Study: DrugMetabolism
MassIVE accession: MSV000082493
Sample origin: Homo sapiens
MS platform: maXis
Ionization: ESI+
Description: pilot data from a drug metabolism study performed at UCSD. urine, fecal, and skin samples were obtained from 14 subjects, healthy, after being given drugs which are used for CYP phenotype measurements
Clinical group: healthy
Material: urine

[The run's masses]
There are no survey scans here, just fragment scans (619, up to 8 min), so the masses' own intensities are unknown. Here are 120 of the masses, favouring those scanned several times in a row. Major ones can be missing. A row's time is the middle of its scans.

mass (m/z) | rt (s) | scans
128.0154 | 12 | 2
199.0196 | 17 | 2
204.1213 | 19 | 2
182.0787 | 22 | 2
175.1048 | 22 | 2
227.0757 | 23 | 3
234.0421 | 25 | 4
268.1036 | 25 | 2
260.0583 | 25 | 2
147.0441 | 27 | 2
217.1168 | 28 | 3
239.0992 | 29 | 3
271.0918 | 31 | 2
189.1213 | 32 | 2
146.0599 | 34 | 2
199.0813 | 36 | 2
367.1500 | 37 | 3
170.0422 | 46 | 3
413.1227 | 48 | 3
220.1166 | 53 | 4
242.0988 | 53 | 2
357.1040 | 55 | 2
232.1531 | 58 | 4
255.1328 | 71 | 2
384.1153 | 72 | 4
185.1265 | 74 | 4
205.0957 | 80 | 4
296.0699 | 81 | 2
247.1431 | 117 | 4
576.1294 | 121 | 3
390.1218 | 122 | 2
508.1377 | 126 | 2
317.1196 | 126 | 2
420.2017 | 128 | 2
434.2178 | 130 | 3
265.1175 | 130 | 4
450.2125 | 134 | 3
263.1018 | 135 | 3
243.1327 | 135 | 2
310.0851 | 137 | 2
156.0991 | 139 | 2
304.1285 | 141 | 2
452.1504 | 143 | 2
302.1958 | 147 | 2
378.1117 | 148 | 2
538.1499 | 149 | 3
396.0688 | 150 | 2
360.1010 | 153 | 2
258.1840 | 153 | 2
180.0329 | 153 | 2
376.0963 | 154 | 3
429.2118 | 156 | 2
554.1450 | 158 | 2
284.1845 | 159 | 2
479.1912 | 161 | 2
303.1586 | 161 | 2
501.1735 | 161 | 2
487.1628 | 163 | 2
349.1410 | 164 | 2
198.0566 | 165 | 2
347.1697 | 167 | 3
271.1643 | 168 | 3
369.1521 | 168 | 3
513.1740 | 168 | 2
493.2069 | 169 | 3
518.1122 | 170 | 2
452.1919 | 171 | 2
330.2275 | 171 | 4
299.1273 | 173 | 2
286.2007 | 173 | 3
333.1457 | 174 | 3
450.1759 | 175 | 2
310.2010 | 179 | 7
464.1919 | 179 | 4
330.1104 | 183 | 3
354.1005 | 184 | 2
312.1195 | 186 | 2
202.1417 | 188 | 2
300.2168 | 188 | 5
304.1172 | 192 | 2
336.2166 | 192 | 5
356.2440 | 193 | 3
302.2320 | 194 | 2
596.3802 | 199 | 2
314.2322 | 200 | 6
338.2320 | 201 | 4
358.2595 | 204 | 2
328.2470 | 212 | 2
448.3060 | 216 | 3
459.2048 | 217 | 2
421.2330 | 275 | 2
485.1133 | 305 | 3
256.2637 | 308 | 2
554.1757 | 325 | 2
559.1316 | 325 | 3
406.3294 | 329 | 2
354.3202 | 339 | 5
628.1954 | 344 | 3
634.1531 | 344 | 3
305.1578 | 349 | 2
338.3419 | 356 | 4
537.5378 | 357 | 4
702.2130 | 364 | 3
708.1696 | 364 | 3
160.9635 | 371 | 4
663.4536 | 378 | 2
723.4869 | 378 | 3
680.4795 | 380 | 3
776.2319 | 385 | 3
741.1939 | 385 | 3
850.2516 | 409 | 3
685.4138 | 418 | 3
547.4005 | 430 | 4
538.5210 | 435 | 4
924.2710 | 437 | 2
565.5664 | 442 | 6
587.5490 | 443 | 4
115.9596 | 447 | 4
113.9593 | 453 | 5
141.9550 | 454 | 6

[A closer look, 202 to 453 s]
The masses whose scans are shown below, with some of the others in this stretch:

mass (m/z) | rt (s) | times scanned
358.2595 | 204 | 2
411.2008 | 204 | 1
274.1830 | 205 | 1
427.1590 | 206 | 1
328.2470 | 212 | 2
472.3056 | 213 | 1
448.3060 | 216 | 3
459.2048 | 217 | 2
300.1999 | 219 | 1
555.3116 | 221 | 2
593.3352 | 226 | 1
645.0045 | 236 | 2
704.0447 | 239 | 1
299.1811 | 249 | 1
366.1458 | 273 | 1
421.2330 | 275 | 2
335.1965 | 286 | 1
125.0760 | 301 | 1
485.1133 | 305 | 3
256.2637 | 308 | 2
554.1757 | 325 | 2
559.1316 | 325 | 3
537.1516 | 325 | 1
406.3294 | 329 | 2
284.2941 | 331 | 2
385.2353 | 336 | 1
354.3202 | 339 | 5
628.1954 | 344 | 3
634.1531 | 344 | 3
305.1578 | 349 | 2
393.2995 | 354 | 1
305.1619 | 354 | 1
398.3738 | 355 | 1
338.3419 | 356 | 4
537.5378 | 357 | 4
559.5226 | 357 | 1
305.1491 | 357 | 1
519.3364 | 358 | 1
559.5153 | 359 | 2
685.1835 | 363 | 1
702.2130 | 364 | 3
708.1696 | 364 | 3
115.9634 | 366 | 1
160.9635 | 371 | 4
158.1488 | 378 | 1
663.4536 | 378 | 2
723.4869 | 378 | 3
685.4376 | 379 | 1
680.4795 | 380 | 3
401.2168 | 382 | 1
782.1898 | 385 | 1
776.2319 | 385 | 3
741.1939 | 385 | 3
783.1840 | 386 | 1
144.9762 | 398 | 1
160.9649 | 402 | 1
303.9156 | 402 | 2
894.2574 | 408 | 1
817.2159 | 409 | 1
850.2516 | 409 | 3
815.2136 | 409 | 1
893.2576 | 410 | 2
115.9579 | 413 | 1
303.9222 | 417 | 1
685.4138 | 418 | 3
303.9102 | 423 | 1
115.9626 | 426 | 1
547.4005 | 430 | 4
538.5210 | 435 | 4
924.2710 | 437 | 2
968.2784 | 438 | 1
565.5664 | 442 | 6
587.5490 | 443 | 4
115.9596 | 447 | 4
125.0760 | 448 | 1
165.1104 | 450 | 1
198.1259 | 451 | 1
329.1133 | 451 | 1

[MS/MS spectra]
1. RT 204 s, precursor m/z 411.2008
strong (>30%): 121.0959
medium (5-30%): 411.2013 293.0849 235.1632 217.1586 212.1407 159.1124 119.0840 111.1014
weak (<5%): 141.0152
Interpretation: Best ion formula, uncertain: C21H31O8+. A better scan would help confirm this. Some main peaks are unassigned, so the spectrum may be mixed.

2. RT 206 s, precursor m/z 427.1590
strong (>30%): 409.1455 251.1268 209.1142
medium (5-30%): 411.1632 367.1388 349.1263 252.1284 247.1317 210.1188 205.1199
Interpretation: Best ion formula, uncertain: C20H27O10+. (p = 0.54).
Peak formulas, by exact mass:
  409.1455 C20H25O9+ (H2O lost)
  367.1388 C18H23O8+ (C2H4O2 lost)
  349.1263 C18H21O7+ (C2H6O3 lost)
  251.1268 C14H19O4+ (C6H8O6 lost)
  247.1317 C15H19O3+ (C5H8O7 lost)
  209.1142 C12H17O3+
  205.1199 C13H17O2+

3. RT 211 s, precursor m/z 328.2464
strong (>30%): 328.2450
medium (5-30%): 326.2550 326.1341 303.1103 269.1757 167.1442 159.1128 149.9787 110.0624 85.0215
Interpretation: Ion formula C18H34NO4+; adduct and structure open. A better scan would help confirm this.

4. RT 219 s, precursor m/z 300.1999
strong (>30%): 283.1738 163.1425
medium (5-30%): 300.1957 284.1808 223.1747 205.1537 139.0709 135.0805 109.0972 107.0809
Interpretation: Best ion formula, uncertain: C16H30NO2S+. A better scan would help confirm this. (p = 0.76).
Peak formulas, by exact mass:
  300.1957 C16H30NO2S+ precursor
  283.1738 C16H27O2S+ (NH3 lost)
  135.0805 C9H11O+

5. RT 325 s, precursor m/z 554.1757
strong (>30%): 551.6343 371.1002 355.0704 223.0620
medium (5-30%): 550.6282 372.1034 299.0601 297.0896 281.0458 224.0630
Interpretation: Reads as siloxane background ion. (p = 0.95)

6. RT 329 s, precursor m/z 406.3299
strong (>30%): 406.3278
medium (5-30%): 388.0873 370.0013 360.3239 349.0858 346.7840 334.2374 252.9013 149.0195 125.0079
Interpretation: Best ion formula, uncertain: C25H44NO3+.

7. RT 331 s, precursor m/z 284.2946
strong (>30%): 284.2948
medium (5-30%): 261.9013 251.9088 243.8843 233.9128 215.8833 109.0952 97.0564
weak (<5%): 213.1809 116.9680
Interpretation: Best ion formula, uncertain: C18H38NO+.

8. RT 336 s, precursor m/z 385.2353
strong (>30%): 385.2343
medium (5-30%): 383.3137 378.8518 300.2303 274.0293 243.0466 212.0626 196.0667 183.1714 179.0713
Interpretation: Ion formula C22H34NaO4+; adduct and structure open. Another ion of the same compound would help confirm this.

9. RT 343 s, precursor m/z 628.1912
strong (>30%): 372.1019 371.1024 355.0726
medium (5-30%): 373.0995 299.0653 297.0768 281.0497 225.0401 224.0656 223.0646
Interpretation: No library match. No confident formula.

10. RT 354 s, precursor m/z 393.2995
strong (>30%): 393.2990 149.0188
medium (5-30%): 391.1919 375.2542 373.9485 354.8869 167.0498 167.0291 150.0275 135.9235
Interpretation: Ion C22H42NaO4+, likely [M+Na]+ of C22H42O4; structure open. (p = 0.80).
Peak formulas, by exact mass:
  393.2990 C22H42NaO4+ precursor
  167.0291 C6H8NaO4+
Candidates for C22H42O4 [M+Na]+, with the chance of each:
  Dioctyl adipate, CCCCCCCCOC(=O)CCCCC(=O)OCCCCCCCC 0.22
  not listed 0.78

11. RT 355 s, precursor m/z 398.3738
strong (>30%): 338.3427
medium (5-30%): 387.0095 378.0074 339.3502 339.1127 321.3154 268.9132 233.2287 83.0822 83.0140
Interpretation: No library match. Formula candidates: C23H48N3O2+, score 0.11. By mass alone: 83.0140 C4H3O2+.

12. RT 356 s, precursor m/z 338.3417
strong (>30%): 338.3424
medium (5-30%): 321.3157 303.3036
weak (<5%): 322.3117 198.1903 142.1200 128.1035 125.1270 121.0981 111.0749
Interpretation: Likely the lipid FA 22:1 amide (C22H43NO, [M+H]+). (p = 0.89).
Peak formulas, by exact mass:
  338.3424 C22H44NO+ precursor
  322.3117 C21H40NO+ (CH4 lost)
  321.3157 C22H41O+ (NH3 lost)
  303.3036 C22H39+ (H2O + NH3 lost)

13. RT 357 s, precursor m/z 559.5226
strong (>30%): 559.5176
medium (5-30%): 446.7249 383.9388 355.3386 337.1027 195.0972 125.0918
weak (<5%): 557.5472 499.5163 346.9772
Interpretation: Best ion formula, uncertain: C34H68N2NaO2+. Another ion of the same compound would help confirm this.

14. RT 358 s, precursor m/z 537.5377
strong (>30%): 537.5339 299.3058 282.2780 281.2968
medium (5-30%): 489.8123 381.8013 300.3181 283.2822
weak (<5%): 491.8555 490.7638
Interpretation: Tentatively N-[2-(hexadecanoylamino)ethyl]hexadecanamide, CCCCCCCCCCCCCCCC(=O)NCCNC(=O)CCCCCCCCCCCCCCC or a related isomer (C34H68N2O2, [M+H]+). (p = 0.62). Likely class: Fatty Acyls. A better scan would help confirm this.
Peak formulas, by exact mass:
  537.5339 C34H69N2O2+ precursor
  299.3058 C18H39N2O+
  282.2780 C18H36NO+
  281.2968 C18H37N2+

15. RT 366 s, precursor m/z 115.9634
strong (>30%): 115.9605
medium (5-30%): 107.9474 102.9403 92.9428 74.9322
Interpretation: Reads as inorganic or metal-containing ion. A better scan would help confirm this. (p = 0.77)

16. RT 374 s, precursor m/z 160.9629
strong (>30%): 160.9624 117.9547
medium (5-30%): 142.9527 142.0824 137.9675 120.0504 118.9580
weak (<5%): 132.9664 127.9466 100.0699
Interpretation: Reads as inorganic or metal-containing ion. A better scan would help confirm this. (p = 0.76)

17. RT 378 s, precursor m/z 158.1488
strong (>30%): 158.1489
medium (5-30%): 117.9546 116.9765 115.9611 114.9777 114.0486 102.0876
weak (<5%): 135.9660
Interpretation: Reads as inorganic or metal-containing ion. A better scan would help confirm this. (p = 0.72)

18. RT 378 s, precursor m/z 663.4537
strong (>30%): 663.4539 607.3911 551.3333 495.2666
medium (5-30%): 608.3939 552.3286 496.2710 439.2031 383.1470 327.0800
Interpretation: Likely Tris(2,4-di-tert-butylphenyl)phosphate, CC(C)(C)c1ccc(OP(=O)(Oc2ccc(C(C)(C)C)cc2C(C)(C)C)Oc2ccc(C(C)(C)C)cc2C(C)(C)C)c(C(C)(C)C)c1 (C42H63O4P, [M+H]+). (p = 0.84). Likely class: Organic phosphoric acids and derivatives.
Peak formulas, by exact mass:
  663.4539 C42H64O4P+ precursor
  607.3911 C38H56O4P+ (C4H8 lost)
  495.2666 C30H40O4P+ (C12H24 lost)
  439.2031 C26H32O4P+
Candidates for C42H63O4P [M+H]+, with the chance of each:
  Tris(2,4-di-tert-butylphenyl)phosphate, CC(C)(C)c1ccc(OP(=O)(Oc2ccc(C(C)(C)C)cc2C(C)(C)C)Oc2ccc(C(C)(C)C)cc2C(C)(C)C)c(C(C)(C)C)c1 0.84
  not listed 0.16

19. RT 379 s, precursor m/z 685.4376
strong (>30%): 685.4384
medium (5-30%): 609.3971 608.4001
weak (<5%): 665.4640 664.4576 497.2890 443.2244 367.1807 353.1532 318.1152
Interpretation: Comes out with scan 18, and the two masses fit one molecule, C42H63O4P, as [M+H]+ there and [M+Na]+ here. So this ion is probably C42H63NaO4P+.

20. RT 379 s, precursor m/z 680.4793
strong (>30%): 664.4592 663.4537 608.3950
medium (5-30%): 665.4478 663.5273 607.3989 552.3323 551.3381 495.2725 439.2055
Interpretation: Elutes with scan 18, and the two masses fit one molecule, C42H63O4P, as [M+H]+ there and [M+NH4]+ here. Tentatively Tris(2,4-di-tert-butylphenyl)phosphate, CC(C)(C)c1ccc(OP(=O)(Oc2ccc(C(C)(C)C)cc2C(C)(C)C)Oc2ccc(C(C)(C)C)cc2C(C)(C)C)c(C(C)(C)C)c1 (C42H63O4P, [M+NH4]+). A better scan would help confirm this. (p = 0.58).
Peak formulas, by exact mass:
  663.4537 C42H64O4P+ (NH3 lost)
  439.2055 C26H32O4P+
Candidates for C42H63O4P [M+NH4]+, with the chance of each:
  Tris(2,4-di-tert-butylphenyl)phosphate, CC(C)(C)c1ccc(OP(=O)(Oc2ccc(C(C)(C)C)cc2C(C)(C)C)Oc2ccc(C(C)(C)C)cc2C(C)(C)C)c(C(C)(C)C)c1 0.58
  not listed 0.42

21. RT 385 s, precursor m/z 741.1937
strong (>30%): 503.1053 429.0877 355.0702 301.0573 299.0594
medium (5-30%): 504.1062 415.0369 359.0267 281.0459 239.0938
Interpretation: Reads as siloxane background ion. (p = 0.95)

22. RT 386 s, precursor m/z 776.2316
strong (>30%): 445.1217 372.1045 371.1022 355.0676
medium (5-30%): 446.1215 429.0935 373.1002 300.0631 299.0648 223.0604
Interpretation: Reads as siloxane background ion. A better scan would help confirm this. (p = 0.93)

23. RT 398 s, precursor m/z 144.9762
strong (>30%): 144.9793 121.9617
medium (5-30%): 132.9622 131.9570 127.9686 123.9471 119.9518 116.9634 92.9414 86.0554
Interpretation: Reads as inorganic or metal-containing ion. A better scan would help confirm this. (p = 0.68)

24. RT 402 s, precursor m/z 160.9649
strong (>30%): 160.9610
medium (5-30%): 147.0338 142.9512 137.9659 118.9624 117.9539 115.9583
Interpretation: Reads as inorganic or metal-containing ion. (p = 0.80)

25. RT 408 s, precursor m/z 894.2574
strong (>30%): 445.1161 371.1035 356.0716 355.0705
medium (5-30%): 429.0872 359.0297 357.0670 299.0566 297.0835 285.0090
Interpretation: Reads as siloxane background ion. (p = 0.95)

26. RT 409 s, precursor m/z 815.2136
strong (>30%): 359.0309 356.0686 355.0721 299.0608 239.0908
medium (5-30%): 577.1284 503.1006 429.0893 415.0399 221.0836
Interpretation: Reads as siloxane background ion. A better scan would help confirm this. (p = 0.93)

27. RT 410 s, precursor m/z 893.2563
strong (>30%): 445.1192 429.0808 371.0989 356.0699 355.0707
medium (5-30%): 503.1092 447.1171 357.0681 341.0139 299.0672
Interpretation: Reads as siloxane background ion. A better scan would help confirm this. (p = 0.93)

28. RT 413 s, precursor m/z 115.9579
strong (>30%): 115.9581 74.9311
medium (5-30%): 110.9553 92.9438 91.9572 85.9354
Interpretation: Reads as inorganic or metal-containing ion. (p = 0.80)

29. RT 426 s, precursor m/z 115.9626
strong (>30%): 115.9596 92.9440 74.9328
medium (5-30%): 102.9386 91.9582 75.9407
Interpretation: Reads as inorganic or metal-containing ion. A better scan would help confirm this. (p = 0.77)

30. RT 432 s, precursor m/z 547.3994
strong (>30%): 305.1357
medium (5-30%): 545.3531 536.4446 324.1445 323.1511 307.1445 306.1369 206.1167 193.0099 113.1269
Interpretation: Ion C33H55O6+, likely [M+H]+ of C33H54O6; structure open. (p = 0.81).
Peak formulas, by exact mass:
  305.1357 C17H21O5+
Candidates for C33H54O6 [M+H]+, with the chance of each:
  Tris(2-ethylhexyl)trimellitate, CCCCC(CC)COC(=O)c1ccc(C(=O)OCC(CC)CCCC)c(C(=O)OCC(CC)CCCC)c1 0.47
  trioctyl benzene-1,2,4-tricarboxylate, CCCCCCCCOC(=O)c1ccc(C(=O)OCCCCCCCC)c(C(=O)OCCCCCCCC)c1 0.24
  trioctan-2-yl benzene-1,2,4-tricarboxylate, CCCCCCC(C)OC(=O)c1ccc(C(=O)OC(C)CCCCCC)c(C(=O)OC(C)CCCCCC)c1 0.04
  tris(2-methylheptyl) benzene-1,2,4-tricarboxylate, CCCCCC(C)COC(=O)c1ccc(C(=O)OCC(C)CCCCC)c(C(=O)OCC(C)CCCCC)c1 0.03
  not listed 0.22

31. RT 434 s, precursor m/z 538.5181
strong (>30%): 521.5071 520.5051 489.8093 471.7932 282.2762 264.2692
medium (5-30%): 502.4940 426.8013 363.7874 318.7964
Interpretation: [M+H]+ of Cer 18:1;O2/16:0, C34H67NO3 (rule-based lipid annotation).
Peak formulas, by exact mass:
  520.5051 C34H66NO2+ (H2O lost)
  502.4940 C34H64NO+ (2 H2O lost)
  282.2762 C18H36NO+
  264.2692 C18H34N+

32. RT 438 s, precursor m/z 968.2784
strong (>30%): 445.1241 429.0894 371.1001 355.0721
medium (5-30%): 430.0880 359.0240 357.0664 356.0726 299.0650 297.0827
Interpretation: Reads as siloxane background ion. A better scan would help confirm this. (p = 0.93)

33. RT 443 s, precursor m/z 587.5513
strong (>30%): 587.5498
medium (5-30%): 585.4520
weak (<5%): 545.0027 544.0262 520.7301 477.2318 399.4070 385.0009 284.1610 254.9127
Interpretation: Ion formula C36H72N2NaO2+; adduct and structure open. Another ion of the same compound would help confirm this.

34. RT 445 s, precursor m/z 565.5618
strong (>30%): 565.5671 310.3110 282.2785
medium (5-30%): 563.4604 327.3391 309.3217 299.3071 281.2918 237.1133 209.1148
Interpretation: Likely N-[2-(hexadecanoylamino)ethyl]octadecanamide, CCCCCCCCCCCCCCCCCC(=O)NCCNC(=O)CCCCCCCCCCCCCCC or a close isomer (C36H72N2O2, [M+H]+). (p = 0.74). Likely class: Fatty Acyls.
Peak formulas, by exact mass:
  565.5671 C36H73N2O2+ precursor
  327.3391 C20H43N2O+
  310.3110 C20H40NO+
  309.3217 C20H41N2+
  299.3071 C18H39N2O+
  282.2785 C18H36NO+
  281.2918 C18H37N2+

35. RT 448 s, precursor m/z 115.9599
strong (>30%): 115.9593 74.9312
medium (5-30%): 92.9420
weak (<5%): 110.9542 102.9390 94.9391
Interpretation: Reads as inorganic or metal-containing ion. (p = 0.80)

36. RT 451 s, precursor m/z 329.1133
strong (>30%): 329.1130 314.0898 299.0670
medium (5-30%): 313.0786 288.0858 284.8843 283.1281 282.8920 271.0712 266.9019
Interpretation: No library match. Formula candidates: C17H17N2O5+, score 0.36.

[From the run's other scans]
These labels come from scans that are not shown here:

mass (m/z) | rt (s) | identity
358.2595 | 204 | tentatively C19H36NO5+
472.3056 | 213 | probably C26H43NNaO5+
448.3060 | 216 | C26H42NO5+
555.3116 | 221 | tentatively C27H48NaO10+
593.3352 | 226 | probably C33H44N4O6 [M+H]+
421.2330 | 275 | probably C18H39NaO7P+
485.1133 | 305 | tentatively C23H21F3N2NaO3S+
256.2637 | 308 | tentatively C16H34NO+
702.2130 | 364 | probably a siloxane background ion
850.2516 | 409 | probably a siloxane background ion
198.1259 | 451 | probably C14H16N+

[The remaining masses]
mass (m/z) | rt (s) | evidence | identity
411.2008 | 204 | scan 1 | tentatively C21H31O8+ (the spectrum may be mixed)
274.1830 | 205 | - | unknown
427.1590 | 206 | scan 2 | tentatively C20H27O10+
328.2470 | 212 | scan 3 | probably C18H34NO4+
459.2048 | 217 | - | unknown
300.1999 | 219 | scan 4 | tentatively C16H30NO2S+
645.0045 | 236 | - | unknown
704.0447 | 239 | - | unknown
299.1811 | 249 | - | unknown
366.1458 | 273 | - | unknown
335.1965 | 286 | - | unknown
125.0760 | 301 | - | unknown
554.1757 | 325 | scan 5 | probably a siloxane background ion
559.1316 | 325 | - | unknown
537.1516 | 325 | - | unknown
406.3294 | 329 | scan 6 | tentatively C25H44NO3+
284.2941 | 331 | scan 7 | tentatively C18H38NO+
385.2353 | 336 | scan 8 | probably C22H34NaO4+
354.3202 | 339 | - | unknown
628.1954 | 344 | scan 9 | unknown
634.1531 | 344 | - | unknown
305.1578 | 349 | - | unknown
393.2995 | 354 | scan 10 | probably C22H42O4 [M+Na]+
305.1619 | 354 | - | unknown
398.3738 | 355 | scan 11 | unknown
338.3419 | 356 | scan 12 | likely FA 22:1 amide, C22H43NO [M+H]+, usually a lab contaminant
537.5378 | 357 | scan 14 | tentatively N-[2-(hexadecanoylamino)ethyl]hexadecanamide or an isomer, C34H68N2O2 [M+H]+, usually a lab contaminant
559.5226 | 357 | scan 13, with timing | probably [M+Na]+ of the molecule that gives 537.5378 (tentatively N-[2-(hexadecanoylamino)ethyl]hexadecanamide or an isomer), usually a lab contaminant
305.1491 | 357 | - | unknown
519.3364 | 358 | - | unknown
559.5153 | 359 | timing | probably [M+Na]+ of the molecule that gives 537.5378 (tentatively N-[2-(hexadecanoylamino)ethyl]hexadecanamide or an isomer), usually a lab contaminant
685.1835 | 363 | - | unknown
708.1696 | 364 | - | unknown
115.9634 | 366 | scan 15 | probably an inorganic or metal-containing ion
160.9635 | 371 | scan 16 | probably an inorganic or metal-containing ion
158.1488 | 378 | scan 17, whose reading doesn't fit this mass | unknown
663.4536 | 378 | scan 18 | likely Tris(2,4-di-tert-butylphenyl)phosphate, C42H63O4P [M+H]+, usually a lab contaminant
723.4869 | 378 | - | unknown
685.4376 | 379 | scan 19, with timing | probably [M+Na]+ of the molecule that gives 663.4536 (likely Tris(2,4-di-tert-butylphenyl)phosphate), usually a lab contaminant
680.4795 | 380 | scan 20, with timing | probably [M+NH4]+ of the molecule that gives 663.4536 (likely Tris(2,4-di-tert-butylphenyl)phosphate), usually a lab contaminant
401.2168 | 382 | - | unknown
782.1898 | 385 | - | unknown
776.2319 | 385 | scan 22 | probably a siloxane background ion
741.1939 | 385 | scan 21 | probably a siloxane background ion
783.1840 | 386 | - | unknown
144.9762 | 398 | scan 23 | probably an inorganic or metal-containing ion
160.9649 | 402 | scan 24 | probably an inorganic or metal-containing ion
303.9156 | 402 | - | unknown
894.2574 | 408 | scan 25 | probably a siloxane background ion
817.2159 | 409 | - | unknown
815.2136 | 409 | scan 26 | probably a siloxane background ion
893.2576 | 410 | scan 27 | probably a siloxane background ion
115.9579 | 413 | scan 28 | probably an inorganic or metal-containing ion
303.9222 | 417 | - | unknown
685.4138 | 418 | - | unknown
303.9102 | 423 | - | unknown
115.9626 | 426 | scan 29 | probably an inorganic or metal-containing ion
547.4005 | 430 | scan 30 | probably C33H54O6 [M+H]+
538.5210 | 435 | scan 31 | Cer 18:1;O2/16:0, C34H67NO3 [M+H]+
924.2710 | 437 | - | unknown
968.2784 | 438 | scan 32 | probably a siloxane background ion
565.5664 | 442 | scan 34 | likely N-[2-(hexadecanoylamino)ethyl]octadecanamide or an isomer, C36H72N2O2 [M+H]+, usually a lab contaminant
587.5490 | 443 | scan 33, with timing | probably [M+Na]+ of the molecule that gives 565.5664 (likely N-[2-(hexadecanoylamino)ethyl]octadecanamide or an isomer), usually a lab contaminant
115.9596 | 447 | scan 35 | probably an inorganic or metal-containing ion
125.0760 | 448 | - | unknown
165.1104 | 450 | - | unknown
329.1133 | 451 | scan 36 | unknown

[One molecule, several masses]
- At 357 s, 3 masses probably come from one molecule, tentatively N-[2-(hexadecanoylamino)ethyl]hexadecanamide or an isomer (C34H68N2O2), usually a lab contaminant: 537.5378 [M+H]+, 559.5153 [M+Na]+ and 559.5226 [M+Na]+.
- At 378 s, 3 masses probably come from one molecule, likely Tris(2,4-di-tert-butylphenyl)phosphate (C42H63O4P), usually a lab contaminant: 663.4536 [M+H]+, 685.4376 [M+Na]+ and 680.4795 [M+NH4]+.
- At 442 s, 2 masses probably come from one molecule, likely N-[2-(hexadecanoylamino)ethyl]octadecanamide or an isomer (C36H72N2O2), usually a lab contaminant: 565.5664 [M+H]+ and 587.5490 [M+Na]+.